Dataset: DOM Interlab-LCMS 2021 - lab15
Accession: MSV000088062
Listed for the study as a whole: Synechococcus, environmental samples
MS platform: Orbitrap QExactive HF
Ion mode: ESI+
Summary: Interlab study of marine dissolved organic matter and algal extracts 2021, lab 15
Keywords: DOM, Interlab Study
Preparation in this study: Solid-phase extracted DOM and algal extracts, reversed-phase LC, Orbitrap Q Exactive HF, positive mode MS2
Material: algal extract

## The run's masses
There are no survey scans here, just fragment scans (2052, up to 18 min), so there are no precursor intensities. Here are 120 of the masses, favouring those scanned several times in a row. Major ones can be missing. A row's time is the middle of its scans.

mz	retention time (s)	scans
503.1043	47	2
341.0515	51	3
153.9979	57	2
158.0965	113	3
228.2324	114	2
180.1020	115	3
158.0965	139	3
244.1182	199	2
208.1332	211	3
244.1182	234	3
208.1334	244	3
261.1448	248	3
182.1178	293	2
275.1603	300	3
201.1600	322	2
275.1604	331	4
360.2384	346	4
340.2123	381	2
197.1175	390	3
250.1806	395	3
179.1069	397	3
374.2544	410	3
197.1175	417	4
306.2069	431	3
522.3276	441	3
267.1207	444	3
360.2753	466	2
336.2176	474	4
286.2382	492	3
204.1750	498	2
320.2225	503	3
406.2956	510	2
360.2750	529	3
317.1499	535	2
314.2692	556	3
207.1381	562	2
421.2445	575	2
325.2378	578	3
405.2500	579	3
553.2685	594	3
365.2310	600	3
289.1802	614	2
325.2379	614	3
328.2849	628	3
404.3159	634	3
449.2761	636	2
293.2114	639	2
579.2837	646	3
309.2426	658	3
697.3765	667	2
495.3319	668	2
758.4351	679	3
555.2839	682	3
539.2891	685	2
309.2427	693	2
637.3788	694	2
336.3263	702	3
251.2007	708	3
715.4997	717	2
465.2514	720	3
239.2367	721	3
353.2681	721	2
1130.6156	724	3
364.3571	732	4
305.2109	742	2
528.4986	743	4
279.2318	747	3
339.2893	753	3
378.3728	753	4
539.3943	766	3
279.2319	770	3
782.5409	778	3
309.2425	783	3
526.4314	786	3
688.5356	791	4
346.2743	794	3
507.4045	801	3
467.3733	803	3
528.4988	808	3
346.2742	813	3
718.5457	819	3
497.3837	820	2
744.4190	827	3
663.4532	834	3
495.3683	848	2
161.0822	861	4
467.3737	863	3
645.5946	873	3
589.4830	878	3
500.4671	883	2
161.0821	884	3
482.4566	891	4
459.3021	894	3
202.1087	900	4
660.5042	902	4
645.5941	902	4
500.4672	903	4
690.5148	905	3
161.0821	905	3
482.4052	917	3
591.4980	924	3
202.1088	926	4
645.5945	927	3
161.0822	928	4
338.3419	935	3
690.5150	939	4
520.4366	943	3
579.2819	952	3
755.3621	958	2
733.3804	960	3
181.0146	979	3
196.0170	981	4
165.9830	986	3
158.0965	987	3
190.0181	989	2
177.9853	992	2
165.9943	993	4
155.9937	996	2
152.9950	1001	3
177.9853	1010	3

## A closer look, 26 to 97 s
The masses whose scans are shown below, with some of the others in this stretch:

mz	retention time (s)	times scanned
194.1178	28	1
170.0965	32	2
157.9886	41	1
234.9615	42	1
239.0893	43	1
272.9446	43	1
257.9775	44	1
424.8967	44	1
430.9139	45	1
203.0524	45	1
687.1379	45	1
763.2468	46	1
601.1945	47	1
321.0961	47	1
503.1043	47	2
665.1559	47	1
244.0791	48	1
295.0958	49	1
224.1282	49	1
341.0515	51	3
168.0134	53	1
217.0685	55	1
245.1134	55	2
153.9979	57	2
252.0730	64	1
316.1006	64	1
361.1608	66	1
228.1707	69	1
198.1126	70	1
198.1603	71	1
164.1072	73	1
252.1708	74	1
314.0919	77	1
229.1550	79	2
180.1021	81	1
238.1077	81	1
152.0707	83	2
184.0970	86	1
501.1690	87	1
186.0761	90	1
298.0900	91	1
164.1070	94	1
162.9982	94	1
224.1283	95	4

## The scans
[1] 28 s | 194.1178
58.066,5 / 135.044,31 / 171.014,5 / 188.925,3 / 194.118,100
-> Likely formula C11H15NO2 ([M+H]+, ion C11H16NO2+). Confidence 0.92.
Fragment ions:
  58.066 = C3H8N+
  135.044 = C8H7O2+ loss of C3H9N
  194.118 = C11H16NO2+ precursor
Candidates for C11H15NO2 [M+H]+, with the chance of each:
  1,3-Benzodioxolylbutanamine, CCC(N)Cc1ccc2c(c1)OCO2 13%
  CNC(C)Cc1cccc(C(=O)O)c1 (in silico) 7%
  none of these 80%

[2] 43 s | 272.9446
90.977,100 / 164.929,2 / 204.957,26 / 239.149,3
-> Likely inorganic or metal-containing ion. Confidence 0.65.

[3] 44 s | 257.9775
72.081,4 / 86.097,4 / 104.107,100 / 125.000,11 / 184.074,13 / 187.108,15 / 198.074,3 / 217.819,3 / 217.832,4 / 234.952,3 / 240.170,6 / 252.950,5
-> Likely inorganic or metal-containing ion. This scan alone may not settle the call. Confidence 0.78.

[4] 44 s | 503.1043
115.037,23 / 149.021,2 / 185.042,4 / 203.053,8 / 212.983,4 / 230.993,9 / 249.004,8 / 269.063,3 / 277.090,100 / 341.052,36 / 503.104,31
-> Likely formula C15H28O15S ([M+Na]+, ion C15H28NaO15S+). Confidence 0.96. Class: Glycerolipids.
Fragment ions:
  115.037 = C3H8NaO3+
  277.090 = C9H18NaO8+
  341.052 = C9H18NaO10S+
  503.104 = C15H28NaO15S+ precursor

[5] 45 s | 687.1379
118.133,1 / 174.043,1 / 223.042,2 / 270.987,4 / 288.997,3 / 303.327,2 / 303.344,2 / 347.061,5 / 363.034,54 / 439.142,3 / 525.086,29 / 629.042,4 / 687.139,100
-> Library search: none. Formula: undetermined. Mass differences fit C6H10O5 to 525.086, C12H20O10 to 363.034.

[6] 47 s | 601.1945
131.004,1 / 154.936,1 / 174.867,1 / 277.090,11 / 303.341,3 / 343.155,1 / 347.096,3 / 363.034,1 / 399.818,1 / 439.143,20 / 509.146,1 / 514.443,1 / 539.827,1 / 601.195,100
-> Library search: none. Formula: undetermined. Mass differences fit C6H10O5 to 439.143, C12H20O10 to 277.090.

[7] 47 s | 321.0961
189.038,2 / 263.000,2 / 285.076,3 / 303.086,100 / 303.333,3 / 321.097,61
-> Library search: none. Tentative formulas, best first: C15H14N4NaO3+ 0.09. Mass differences fit H2O to 303.086.

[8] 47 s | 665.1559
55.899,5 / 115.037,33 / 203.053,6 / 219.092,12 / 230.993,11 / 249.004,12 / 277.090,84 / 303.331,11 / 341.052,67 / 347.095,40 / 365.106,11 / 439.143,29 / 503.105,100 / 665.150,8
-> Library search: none. Formula: undetermined. Mass differences fit C6H10O5 to 503.105, C12H20O10 to 341.052.

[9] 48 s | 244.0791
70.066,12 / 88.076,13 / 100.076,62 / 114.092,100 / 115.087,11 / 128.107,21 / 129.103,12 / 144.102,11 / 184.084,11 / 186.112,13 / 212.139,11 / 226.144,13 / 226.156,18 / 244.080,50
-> Tentative composition C8H15NNaO6+. This spectrum alone may not be enough to confirm it. Confidence 0.60.
Fragment ions:
  70.066 = C4H8N+
  88.076 = C4H10NO+
  100.076 = C5H10NO+
  114.092 = C6H12NO+
  244.080 = C8H15NNaO6+ precursor
Candidates for C8H15NO6 [M+Na]+, with the chance of each:
  N-acetylglucosamine, CC(=O)NC1C(O)OC(CO)C(O)C1O 13%
  CN(C=O)C1C(O)OC(CO)C(O)C1O 7%
  N-Acetyl-D-Mannosamine, CC(=O)NC(C=O)C(O)C(O)C(O)CO 5%
  none of these 75%

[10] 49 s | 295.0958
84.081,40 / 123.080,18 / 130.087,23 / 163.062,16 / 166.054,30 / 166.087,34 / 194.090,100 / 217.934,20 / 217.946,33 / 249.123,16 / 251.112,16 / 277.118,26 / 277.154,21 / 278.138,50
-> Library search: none. Formula: undetermined. Mass differences fit C5H7NO3 to 166.054. Fragments with one fitting formula: 130.087 C6H12NO2+, 84.081 C5H10N+. Possible markers: 84.081 (lysine or pipecolate immonium).

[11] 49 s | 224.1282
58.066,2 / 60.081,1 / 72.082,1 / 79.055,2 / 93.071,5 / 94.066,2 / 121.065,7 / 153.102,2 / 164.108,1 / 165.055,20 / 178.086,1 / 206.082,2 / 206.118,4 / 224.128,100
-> Composition C12H18NO3+; not identified further. Confidence 1.00.
Fragment ions:
  58.066 = C3H8N+
  60.081 = C3H10N+
  72.082 = C4H10N+
  79.055 = C6H7+
  93.071 = C7H9+
  94.066 = C6H8N+
  121.065 = C8H9O+
  164.108 = C10H14NO+ loss of C2H4O2
  165.055 = C9H9O3+ loss of C3H9N
  178.086 = C10H12NO2+ loss of C2H6O
  206.118 = C12H16NO2+ loss of H2O
  224.128 = C12H18NO3+ precursor

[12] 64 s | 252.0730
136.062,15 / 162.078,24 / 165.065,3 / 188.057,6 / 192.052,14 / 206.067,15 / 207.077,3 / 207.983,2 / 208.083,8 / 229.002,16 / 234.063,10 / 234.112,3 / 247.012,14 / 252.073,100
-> Likely formula C9H9N5O4 ([M+H]+, ion C9H10N5O4+). Confidence 0.98. Class: Carboxylic acids and derivatives.
Fragment ions:
  136.062 = C5H6N5+
  162.078 = C7H8N5+ loss of C2H2O4
  165.065 = C6H7N5O+•
  188.057 = C8H6N5O+ loss of CH2O2 + H2O
  192.052 = C7H6N5O2+ loss of C2H4O2
  206.067 = C8H8N5O2+ loss of CH2O2
  207.077 = C8H9N5O2+•
  208.083 = C8H10N5O2+ loss of CO2
  234.063 = C9H8N5O3+ loss of H2O
  252.073 = C9H10N5O4+ precursor
Candidates for C9H9N5O4 [M+H]+, with the chance of each:
  2-(9H-purin-6-ylamino)butanedioic acid, O=C(O)CC(Nc1ncnc2[nH]cnc12)C(=O)O 38%
  none of these 62%

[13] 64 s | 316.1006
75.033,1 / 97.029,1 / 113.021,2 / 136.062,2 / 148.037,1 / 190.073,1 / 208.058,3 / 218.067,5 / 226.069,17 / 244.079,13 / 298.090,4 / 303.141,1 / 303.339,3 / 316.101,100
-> Likely formula C11H19NO8 ([M+Na]+, ion C11H19NNaO8+). Confidence 0.87.
Fragment ions:
  97.029 = C5H5O2+
  113.021 = C3H6NaO3+
  136.062 = C4H10NO4+
  148.037 = C6H7NNaO2+
  208.058 = C8H11NNaO4+
  218.067 = C8H12NO6+ loss of C3H7NaO2
  226.069 = C8H13NNaO5+ loss of C3H6O3
  244.079 = C8H15NNaO6+ loss of C3H4O2
  298.090 = C11H17NNaO7+ loss of H2O
  316.101 = C11H19NNaO8+ precursor
Candidates for C11H19NO8 [M+Na]+, with the chance of each:
  N-Acetylmuramic Acid, CC(=O)NC1C(O)OC(CO)C(O)C1OC(C)C(=O)O 35%
  none of these 65%

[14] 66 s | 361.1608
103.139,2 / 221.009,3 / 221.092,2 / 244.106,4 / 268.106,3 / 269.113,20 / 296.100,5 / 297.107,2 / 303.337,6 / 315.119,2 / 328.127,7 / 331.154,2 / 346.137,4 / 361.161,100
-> Likely formula C15H24N2O8 ([M+H]+, ion C15H25N2O8+). Confidence 0.92. Class: Carboxylic acids and derivatives.
Fragment ions:
  244.106 = C10H16N2O5+•
  268.106 = C12H16N2O5+•
  269.113 = C12H17N2O5+ loss of C3H8O3
  315.119 = C13H19N2O7+ loss of C2H6O
  328.127 = C14H20N2O7+•
  346.137 = C14H22N2O8+•
  361.161 = C15H25N2O8+ precursor

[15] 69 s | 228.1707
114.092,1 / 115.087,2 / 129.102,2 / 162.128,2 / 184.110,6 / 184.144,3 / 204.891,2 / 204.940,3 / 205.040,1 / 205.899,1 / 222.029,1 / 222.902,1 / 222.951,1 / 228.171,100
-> Tentative composition C11H22N3O2+. This spectrum alone may not be enough to confirm it.

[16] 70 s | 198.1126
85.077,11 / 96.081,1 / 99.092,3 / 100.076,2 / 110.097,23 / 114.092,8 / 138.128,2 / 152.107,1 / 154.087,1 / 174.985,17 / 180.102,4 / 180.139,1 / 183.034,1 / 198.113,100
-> Composition C10H16NO3+; not identified further. Confidence 0.94.
Fragment ions:
  96.081 = C6H10N+
  100.076 = C5H10NO+ loss of C5H6O2
  110.097 = C7H12N+ loss of C3H4O3
  114.092 = C6H12NO+ loss of C4H4O2
  152.107 = C9H14NO+ loss of CH2O2
  154.087 = C8H12NO2+ loss of C2H4O
  180.102 = C10H14NO2+ loss of H2O
  198.113 = C10H16NO3+ precursor

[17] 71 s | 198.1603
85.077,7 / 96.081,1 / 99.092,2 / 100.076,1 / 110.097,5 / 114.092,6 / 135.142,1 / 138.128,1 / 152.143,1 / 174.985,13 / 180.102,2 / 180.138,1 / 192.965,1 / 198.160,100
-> Tentative composition C10H20N3O+. This spectrum alone may not be enough to confirm it. Confidence 0.82.
Fragment ions:
  85.077 = C4H9N2+
  96.081 = C6H10N+
  99.092 = C5H11N2+ loss of C5H9NO
  100.076 = C5H10NO+ loss of C5H10N2
  110.097 = C7H12N+ loss of C3H8N2O
  114.092 = C6H12NO+ loss of C4H8N2
  138.128 = C9H16N+ loss of CH4N2O
  198.160 = C10H20N3O+ precursor

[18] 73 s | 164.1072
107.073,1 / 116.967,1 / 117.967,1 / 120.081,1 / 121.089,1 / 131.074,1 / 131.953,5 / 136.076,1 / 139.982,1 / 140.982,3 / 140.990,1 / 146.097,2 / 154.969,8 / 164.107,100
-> Likely formula C10H13NO ([M+H]+, ion C10H14NO+).

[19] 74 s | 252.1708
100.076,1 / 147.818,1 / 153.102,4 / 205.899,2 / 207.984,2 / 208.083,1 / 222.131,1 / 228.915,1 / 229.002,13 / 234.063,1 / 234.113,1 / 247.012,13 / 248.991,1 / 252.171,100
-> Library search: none. Formula: undetermined. Fragments with one fitting formula: 100.076 C5H10NO+.

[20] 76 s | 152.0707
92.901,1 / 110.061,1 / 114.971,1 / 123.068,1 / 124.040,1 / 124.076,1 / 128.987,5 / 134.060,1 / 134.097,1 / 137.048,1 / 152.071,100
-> Composition C8H10NO2+; not identified further.

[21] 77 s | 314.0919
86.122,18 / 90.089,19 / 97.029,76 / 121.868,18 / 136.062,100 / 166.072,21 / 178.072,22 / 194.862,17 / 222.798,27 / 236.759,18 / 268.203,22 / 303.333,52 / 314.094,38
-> Tentatively 5'-Deoxy-5'-(methylsulfinyl)adenosine, C[S+]([O-])CC1OC(n2cnc3c(N)ncnc32)C(O)C1O or a related isomer (C11H15N5O4S, [M+H]+). Confidence 0.60.
Fragment ions:
  97.029 = C5H5O2+
  136.062 = C5H6N5+
  166.072 = C6H8N5O+
  178.072 = C7H8N5O+
  314.094 = C11H16N5O4S+ precursor
Candidates for C11H15N5O4S [M+H]+, with the chance of each:
  5'-Deoxy-5'-(methylsulfinyl)adenosine, C[S+]([O-])CC1OC(n2cnc3c(N)ncnc32)C(O)C1O 38%
  COC1C(OS)C(CO)OC1n1cnc2c(N)ncnc21 4%
  none of these 58%

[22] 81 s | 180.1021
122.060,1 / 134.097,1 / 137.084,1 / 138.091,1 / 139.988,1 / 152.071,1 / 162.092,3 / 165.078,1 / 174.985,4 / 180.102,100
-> Likely formula C10H13NO2 ([M+H]+, ion C10H14NO2+). Confidence 0.77.
Fragment ions:
  122.060 = C7H8NO+ loss of C3H6O
  134.097 = C9H12N+ loss of CH2O2
  137.084 = C8H11NO+•
  138.091 = C8H12NO+ loss of C2H2O
  152.071 = C8H10NO2+ loss of C2H4
  162.092 = C10H12NO+ loss of H2O
  165.078 = C9H11NO2+•
  180.102 = C10H14NO2+ precursor

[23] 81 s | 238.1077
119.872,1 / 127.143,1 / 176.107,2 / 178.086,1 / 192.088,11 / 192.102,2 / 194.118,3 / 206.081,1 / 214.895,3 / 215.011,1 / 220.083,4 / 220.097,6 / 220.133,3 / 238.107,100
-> Composition C12H16NO4+; not identified further. This scan alone may not settle the call.

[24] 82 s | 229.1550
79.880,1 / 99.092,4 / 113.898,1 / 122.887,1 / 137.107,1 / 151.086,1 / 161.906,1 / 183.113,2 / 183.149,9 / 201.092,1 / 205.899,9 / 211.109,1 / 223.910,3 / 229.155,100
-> Likely formula C11H20N2O3 ([M+H]+, ion C11H21N2O3+). Confidence 0.72.
Fragment ions:
  99.092 = C5H11N2+
  137.107 = C8H13N2+ loss of C3H8O3
  151.086 = C8H11N2O+
  183.113 = C9H15N2O2+ loss of C2H6O
  183.149 = C10H19N2O+ loss of CH2O2
  229.155 = C11H21N2O3+ precursor

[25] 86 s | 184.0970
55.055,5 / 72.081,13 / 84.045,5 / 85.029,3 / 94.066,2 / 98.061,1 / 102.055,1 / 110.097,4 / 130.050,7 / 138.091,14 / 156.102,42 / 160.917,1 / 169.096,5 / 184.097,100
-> Composition C9H14NO3+; not identified further. Confidence 1.00. Class: Carboxylic acids and derivatives.
Fragment ions:
  55.055 = C4H7+
  72.081 = C4H10N+
  84.045 = C4H6NO+
  85.029 = C4H5O2+ loss of C5H9NO
  94.066 = C6H8N+ loss of C3H6O3
  110.097 = C7H12N+ loss of C2H2O3
  130.050 = C5H8NO3+ loss of C4H6
  138.091 = C8H12NO+ loss of CH2O2
  156.102 = C8H14NO2+ loss of CO
  184.097 = C9H14NO3+ precursor

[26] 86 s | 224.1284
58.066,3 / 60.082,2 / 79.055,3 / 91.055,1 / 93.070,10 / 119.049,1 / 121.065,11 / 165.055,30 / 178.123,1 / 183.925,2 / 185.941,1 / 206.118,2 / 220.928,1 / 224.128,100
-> Composition C12H18NO3+; not identified further. Confidence 1.00.
Fragment ions:
  58.066 = C3H8N+
  60.082 = C3H10N+
  79.055 = C6H7+
  93.070 = C7H9+
  121.065 = C8H9O+
  165.055 = C9H9O3+ loss of C3H9N
  206.118 = C12H16NO2+ loss of H2O
  224.128 = C12H18NO3+ precursor

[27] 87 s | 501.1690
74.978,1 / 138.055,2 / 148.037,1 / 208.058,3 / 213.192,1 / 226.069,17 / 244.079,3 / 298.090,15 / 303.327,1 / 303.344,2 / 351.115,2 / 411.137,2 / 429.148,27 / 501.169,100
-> [M+Na]+ of C19H30N2O12, probably (NAG)(anNAM)-None, CC(=O)NC1C(OC2C3COC(O3)C(NC(C)=O)C2OC(C)C(=O)O)OC(CO)C(O)C1O. Confidence 0.77.
Fragment ions:
  138.055 = C7H8NO2+
  148.037 = C6H7NNaO2+
  208.058 = C8H11NNaO4+
  226.069 = C8H13NNaO5+
  244.079 = C8H15NNaO6+
  298.090 = C11H17NNaO7+
  429.148 = C16H26N2NaO10+ loss of C3H4O2
  501.169 = C19H30N2NaO12+ precursor
Candidates for C19H30N2O12 [M+Na]+, with the chance of each:
  (NAG)(anNAM)-None, CC(=O)NC1C(OC2C3COC(O3)C(NC(C)=O)C2OC(C)C(=O)O)OC(CO)C(O)C1O 77%
  none of these 23%

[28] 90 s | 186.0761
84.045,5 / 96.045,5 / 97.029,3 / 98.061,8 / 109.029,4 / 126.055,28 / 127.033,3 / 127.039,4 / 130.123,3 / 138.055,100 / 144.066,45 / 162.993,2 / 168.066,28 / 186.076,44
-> Composition C8H12NO4+; not identified further. Confidence 1.00. Class: Organooxygen compounds.
Fragment ions:
  84.045 = C4H6NO+
  96.045 = C5H6NO+ loss of C3H6O3
  98.061 = C5H8NO+ loss of C3H4O3
  126.055 = C6H8NO2+ loss of C2H4O2
  127.039 = C6H7O3+ loss of C2H5NO
  138.055 = C7H8NO2+ loss of CH4O2
  144.066 = C6H10NO3+ loss of C2H2O
  168.066 = C8H10NO3+ loss of H2O
  186.076 = C8H12NO4+ precursor

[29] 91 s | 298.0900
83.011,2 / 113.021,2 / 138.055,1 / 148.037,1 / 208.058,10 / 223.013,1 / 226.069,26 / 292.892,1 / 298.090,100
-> Likely formula C11H17NO7 ([M+Na]+, ion C11H17NNaO7+). Confidence 0.99.
Fragment ions:
  83.011 = C2H4NaO2+
  113.021 = C3H6NaO3+
  208.058 = C8H11NNaO4+ loss of C3H6O3
  226.069 = C8H13NNaO5+ loss of C3H4O2
  298.090 = C11H17NNaO7+ precursor
Candidates for C11H17NO7 [M+Na]+, with the chance of each:
  CC(O)=NC1C2OCC(O2)C(O)C1OC(C)C(=O)O 48%
  CC(=O)NC1C2COC(O2)C(O)C1OC(C)C(=O)O 5%
  none of these 47%

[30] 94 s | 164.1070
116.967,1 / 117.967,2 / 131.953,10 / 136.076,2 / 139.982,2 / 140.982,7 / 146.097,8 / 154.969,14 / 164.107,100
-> Likely formula C10H13NO ([M+H]+, ion C10H14NO+).

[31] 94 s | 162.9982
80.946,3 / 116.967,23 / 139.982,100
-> Likely inorganic or metal-containing ion. Confidence 0.80.

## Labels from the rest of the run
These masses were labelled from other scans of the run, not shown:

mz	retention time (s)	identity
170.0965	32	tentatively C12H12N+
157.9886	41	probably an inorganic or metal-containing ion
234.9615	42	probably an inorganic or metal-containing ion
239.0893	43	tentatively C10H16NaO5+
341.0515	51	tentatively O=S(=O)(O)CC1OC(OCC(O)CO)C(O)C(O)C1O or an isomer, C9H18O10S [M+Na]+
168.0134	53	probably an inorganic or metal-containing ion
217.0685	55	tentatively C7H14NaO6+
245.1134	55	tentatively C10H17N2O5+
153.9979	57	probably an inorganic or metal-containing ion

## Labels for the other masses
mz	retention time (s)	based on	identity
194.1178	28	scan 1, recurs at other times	probably C11H15NO2 [M+H]+ (perhaps background, or a peak's tail)
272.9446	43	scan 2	probably an inorganic or metal-containing ion
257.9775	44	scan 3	probably an inorganic or metal-containing ion
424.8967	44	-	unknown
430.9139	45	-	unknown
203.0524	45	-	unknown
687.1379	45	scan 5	unknown
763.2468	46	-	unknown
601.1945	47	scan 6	unknown
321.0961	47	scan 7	unknown
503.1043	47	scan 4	probably C15H28O15S [M+Na]+
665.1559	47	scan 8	unknown
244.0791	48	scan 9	tentatively C8H15NNaO6+
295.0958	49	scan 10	unknown
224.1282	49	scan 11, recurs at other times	C12H18NO3+ (perhaps background, or a peak's tail)
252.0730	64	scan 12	probably C9H9N5O4 [M+H]+
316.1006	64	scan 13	probably C11H19NO8 [M+Na]+
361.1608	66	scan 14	probably C15H24N2O8 [M+H]+
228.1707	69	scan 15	tentatively C11H22N3O2+
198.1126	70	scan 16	C10H16NO3+
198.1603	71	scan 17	tentatively C10H20N3O+
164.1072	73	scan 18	probably C10H13NO [M+H]+
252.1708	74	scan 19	unknown
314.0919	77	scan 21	tentatively 5'-Deoxy-5'-(methylsulfinyl)adenosine or an isomer, C11H15N5O4S [M+H]+
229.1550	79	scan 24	probably C11H20N2O3 [M+H]+
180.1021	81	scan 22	probably C10H13NO2 [M+H]+
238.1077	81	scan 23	probably C12H16NO4+
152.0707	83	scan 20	probably C8H10NO2+
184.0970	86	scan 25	C9H14NO3+
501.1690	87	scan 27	likely (NAG)(anNAM)-None, C19H30N2O12 [M+Na]+
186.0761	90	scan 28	C8H12NO4+
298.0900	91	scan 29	probably C11H17NO7 [M+Na]+
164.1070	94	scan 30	probably C10H13NO [M+H]+
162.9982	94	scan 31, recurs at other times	probably an inorganic or metal-containing ion (perhaps background, or a peak's tail)
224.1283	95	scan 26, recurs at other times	C12H18NO3+ (perhaps background, or a peak's tail)